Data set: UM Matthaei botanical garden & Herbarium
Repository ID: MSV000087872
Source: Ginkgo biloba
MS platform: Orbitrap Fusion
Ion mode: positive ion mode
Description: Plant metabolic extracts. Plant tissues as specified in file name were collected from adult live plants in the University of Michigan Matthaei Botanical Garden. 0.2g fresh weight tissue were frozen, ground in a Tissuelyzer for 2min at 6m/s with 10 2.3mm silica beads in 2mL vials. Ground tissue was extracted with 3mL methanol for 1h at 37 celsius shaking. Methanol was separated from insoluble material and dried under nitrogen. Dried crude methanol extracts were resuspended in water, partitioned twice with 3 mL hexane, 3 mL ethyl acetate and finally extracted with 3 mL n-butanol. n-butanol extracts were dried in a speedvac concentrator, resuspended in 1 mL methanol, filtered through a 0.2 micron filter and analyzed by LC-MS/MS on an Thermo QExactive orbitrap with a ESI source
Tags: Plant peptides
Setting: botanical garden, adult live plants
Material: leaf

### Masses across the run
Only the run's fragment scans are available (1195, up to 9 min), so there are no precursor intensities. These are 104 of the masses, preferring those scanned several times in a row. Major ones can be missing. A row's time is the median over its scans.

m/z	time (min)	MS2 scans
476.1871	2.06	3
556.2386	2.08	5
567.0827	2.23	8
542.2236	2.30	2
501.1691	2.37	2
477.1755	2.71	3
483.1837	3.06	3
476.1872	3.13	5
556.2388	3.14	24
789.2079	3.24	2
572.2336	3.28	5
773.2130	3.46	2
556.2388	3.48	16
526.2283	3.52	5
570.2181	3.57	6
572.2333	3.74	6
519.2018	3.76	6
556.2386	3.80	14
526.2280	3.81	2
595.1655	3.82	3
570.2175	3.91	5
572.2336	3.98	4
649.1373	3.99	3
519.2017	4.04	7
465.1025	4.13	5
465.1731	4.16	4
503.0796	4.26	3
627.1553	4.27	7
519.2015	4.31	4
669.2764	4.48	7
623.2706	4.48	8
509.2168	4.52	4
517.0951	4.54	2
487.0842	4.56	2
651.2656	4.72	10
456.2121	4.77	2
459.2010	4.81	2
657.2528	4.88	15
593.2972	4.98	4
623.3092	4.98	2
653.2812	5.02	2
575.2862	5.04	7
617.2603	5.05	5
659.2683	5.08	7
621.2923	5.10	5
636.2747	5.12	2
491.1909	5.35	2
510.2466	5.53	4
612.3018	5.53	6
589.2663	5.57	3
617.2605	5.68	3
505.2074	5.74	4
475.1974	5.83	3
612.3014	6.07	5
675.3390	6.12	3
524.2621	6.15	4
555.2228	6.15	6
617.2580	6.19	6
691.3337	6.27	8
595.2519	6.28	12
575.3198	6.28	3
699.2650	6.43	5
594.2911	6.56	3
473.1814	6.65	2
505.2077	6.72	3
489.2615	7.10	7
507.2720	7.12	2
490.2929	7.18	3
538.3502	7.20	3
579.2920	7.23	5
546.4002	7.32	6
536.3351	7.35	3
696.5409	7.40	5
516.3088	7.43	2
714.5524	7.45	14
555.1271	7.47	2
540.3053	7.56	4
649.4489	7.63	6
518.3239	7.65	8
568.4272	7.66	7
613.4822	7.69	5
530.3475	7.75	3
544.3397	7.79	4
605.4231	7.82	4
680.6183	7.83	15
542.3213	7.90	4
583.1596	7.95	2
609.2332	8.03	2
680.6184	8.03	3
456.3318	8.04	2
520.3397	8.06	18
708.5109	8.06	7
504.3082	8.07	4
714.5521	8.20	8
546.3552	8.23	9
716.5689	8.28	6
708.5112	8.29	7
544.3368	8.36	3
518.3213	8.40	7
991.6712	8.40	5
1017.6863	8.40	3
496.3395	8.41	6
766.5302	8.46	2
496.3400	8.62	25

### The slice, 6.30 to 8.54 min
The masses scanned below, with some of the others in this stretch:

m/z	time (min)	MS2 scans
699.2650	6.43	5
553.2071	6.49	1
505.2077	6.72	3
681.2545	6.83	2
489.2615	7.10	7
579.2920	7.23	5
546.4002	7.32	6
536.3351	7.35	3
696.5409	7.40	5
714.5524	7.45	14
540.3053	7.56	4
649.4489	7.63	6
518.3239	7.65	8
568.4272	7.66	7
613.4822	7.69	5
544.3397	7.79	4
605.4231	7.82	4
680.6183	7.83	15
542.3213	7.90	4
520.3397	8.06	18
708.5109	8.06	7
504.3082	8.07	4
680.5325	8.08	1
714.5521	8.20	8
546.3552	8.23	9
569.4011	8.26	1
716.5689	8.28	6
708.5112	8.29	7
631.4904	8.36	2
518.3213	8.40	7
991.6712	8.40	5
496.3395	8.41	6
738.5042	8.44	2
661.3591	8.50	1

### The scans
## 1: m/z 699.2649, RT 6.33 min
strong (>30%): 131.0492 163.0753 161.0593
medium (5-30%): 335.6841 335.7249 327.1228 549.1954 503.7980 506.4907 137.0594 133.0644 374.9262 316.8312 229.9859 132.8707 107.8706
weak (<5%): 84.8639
Ion C36H43O14+, likely [M+H]+ of C36H42O14; structure open. This scan alone may not settle the call. (p = 0.71).
Fragment ions: 327.1228 C19H19O5+ | 163.0753 C10H11O2+ | 161.0593 C10H9O2+ | 137.0594 C8H9O2+ | 133.0644 C9H9O+ | 131.0492 C9H7O+

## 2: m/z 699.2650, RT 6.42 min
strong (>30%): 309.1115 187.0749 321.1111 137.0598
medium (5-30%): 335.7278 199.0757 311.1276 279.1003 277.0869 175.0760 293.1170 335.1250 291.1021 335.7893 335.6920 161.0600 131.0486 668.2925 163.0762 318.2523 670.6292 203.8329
Ion C36H43O14+, likely [M+H]+ of C36H42O14; structure open.

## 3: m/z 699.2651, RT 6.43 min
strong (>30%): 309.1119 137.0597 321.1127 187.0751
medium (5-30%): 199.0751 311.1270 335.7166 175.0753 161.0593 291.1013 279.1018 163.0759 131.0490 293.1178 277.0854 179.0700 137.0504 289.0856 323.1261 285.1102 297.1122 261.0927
Ion C36H43O14+, likely [M+H]+ of C36H42O14; structure open. (p = 0.77).
Fragment ions: 321.1127 C20H17O4+ | 309.1119 C19H17O4+ | 297.1122 C18H17O4+ | 293.1178 C19H17O3+ | 291.1013 C19H15O3+ | 289.0856 C19H13O3+ | 279.1018 C18H15O3+ | 277.0854 C18H13O3+ | 199.0751 C13H11O2+ | 187.0751 C12H11O2+ | 179.0700 C10H11O3+ | 175.0753 C11H11O2+ | 163.0759 C10H11O2+ | 161.0593 C10H9O2+ | 137.0597 C8H9O2+ | 131.0490 C9H7O+

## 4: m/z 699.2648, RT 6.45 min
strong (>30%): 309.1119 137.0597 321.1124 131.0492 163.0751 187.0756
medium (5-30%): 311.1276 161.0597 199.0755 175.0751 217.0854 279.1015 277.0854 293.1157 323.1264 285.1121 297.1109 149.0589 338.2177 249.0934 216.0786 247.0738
Ion C36H43O14+, likely [M+H]+ of C36H42O14; structure open. (p = 0.77).
Fragment ions: 321.1124 C20H17O4+ | 311.1276 C19H19O4+ | 309.1119 C19H17O4+ | 285.1121 C17H17O4+ | 279.1015 C18H15O3+ | 277.0854 C18H13O3+ | 217.0854 C13H13O3+ | 199.0755 C13H11O2+ | 187.0756 C12H11O2+ | 175.0751 C11H11O2+ | 163.0751 C10H11O2+ | 161.0597 C10H9O2+ | 137.0597 C8H9O2+ | 131.0492 C9H7O+

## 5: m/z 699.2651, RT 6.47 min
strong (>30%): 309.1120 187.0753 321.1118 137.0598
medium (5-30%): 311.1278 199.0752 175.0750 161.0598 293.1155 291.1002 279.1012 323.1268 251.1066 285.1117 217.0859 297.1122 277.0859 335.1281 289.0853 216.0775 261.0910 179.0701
Ion C36H43O14+, likely [M+H]+ of C36H42O14; structure open. (p = 0.78).
Fragment ions: 335.1281 C21H19O4+ | 321.1118 C20H17O4+ | 311.1278 C19H19O4+ | 309.1120 C19H17O4+ | 297.1122 C18H17O4+ | 285.1117 C17H17O4+ | 279.1012 C18H15O3+ | 277.0859 C18H13O3+ | 261.0910 C18H13O2+ | 251.1066 C17H15O2+ | 217.0859 C13H13O3+ | 199.0752 C13H11O2+ | 187.0753 C12H11O2+ | 179.0701 C10H11O3+ | 175.0750 C11H11O2+ | 161.0598 C10H9O2+ | 137.0598 C8H9O2+

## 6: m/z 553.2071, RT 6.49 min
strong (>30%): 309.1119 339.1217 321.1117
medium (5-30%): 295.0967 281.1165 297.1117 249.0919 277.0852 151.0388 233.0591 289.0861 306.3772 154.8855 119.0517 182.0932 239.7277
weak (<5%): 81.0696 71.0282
Fragments with one fitting formula: 151.0388 C8H7O3+. No confident formula. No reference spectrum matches.

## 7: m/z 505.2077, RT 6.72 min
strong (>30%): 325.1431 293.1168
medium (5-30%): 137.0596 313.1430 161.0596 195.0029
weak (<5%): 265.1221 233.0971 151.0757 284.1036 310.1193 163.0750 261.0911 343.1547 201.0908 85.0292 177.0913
Ion formula probably C26H33O10+. This scan alone may not settle the call. (p = 0.59).
Fragment ions: 325.1431 C20H21O4+ | 313.1430 C19H21O4+ | 293.1168 C19H17O3+ | 265.1221 C18H17O2+ | 161.0596 C10H9O2+ | 137.0596 C8H9O2+

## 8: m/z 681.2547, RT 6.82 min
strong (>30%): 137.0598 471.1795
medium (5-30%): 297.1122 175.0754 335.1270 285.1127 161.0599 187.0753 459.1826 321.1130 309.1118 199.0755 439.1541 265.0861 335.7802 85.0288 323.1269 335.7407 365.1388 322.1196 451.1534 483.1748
Ion formula C36H41O13+; adduct and structure open. (p = 0.93).
Fragment ions: 471.1795 C29H27O6+ | 439.1541 C28H23O5+ | 365.1388 C22H21O5+ | 321.1130 C20H17O4+ | 309.1118 C19H17O4+ | 297.1122 C18H17O4+ | 285.1127 C17H17O4+ | 265.0861 C17H13O3+ | 199.0755 C13H11O2+ | 187.0753 C12H11O2+ | 175.0754 C11H11O2+ | 161.0599 C10H9O2+ | 137.0598 C8H9O2+ | 85.0288 C4H5O2+

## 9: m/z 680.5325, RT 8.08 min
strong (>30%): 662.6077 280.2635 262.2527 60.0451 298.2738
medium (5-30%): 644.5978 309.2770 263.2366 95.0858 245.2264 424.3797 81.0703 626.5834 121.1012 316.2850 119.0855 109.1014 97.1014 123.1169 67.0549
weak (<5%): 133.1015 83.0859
Fragments with one fitting formula: 123.1169 C9H15+, 121.1012 C9H13+, 119.0855 C9H11+, 109.1014 C8H13+, 97.1014 C7H13+, 95.0858 C7H11+, 81.0703 C6H9+. No confident formula. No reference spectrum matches.

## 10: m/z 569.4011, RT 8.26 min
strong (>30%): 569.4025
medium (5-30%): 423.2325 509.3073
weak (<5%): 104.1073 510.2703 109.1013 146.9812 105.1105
Fragments with one fitting formula: 109.1013 C8H13+, 104.1073 C5H14NO+. No confident formula. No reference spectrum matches.

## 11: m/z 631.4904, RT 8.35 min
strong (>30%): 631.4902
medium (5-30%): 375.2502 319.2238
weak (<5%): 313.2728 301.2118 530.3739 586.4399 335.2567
Ion C37H68NaO6+, likely [M+Na]+ of C37H68O6; structure open.

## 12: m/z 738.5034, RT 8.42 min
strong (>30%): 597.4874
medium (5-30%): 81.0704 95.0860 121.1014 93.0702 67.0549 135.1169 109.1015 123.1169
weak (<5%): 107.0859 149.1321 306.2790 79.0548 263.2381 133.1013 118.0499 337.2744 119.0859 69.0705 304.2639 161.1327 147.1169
Ion formula C41H73NO8P+; adduct and structure open.

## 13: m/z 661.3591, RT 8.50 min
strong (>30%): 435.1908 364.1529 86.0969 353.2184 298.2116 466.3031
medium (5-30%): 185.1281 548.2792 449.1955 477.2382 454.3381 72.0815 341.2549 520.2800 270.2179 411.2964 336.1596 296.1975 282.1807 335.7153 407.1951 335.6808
Fragments with one fitting formula: 86.0969 C5H12N+. Possible markers: 86.0969 (leucine or isoleucine immonium). No confident formula. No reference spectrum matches.

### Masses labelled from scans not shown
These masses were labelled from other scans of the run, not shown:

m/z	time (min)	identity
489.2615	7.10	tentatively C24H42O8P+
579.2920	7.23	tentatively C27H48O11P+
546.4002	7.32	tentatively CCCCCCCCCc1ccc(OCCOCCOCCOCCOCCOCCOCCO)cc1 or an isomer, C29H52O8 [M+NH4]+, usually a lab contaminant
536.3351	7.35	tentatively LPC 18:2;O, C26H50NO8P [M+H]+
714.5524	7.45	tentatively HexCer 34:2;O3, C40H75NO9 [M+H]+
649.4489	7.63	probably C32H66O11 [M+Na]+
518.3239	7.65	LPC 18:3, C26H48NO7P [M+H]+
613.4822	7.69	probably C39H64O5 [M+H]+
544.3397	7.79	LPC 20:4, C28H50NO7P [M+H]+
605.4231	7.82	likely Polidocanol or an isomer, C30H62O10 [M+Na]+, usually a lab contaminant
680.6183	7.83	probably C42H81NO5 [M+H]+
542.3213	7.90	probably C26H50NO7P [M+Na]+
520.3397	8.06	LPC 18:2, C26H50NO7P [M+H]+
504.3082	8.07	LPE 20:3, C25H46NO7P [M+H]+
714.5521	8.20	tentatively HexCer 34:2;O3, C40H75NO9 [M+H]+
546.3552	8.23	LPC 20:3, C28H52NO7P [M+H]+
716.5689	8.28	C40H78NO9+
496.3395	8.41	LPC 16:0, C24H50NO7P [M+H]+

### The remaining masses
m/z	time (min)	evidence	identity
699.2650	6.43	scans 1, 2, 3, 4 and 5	probably C36H42O14 [M+H]+
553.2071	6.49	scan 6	unlabelled
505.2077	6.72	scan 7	tentatively C26H33O10+
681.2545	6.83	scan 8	C36H41O13+
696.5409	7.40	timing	probably [M+H-H2O]+ of the molecule that gives 714.5524 (tentatively HexCer 34:2;O3)
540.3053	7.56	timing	probably [M+Na]+ of the molecule that gives 518.3239 (LPC 18:3)
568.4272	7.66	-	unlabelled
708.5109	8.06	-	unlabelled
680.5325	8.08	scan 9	unlabelled
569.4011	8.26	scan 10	unlabelled
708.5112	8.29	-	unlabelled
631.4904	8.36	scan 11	probably C37H68O6 [M+Na]+
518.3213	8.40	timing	probably [M+Na]+ of the molecule that gives 496.3395 (LPC 16:0)
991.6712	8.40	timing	probably [2M+H]+ of the molecule that gives 496.3395 (LPC 16:0)
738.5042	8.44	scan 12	probably C41H73NO8P+
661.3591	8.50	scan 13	unlabelled

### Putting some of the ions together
- At 7.45 min, 2 masses probably come from one molecule, tentatively HexCer 34:2;O3 (C40H75NO9): 714.5524 [M+H]+ and 696.5409 [M+H-H2O]+.
- At 7.65 min, 2 masses probably come from one molecule, LPC 18:3 (C26H48NO7P): 518.3239 [M+H]+ and 540.3053 [M+Na]+.
- At 8.41 min, 3 masses probably come from one molecule, LPC 16:0 (C24H50NO7P): 496.3395 [M+H]+, 518.3213 [M+Na]+ and 991.6712 [2M+H]+.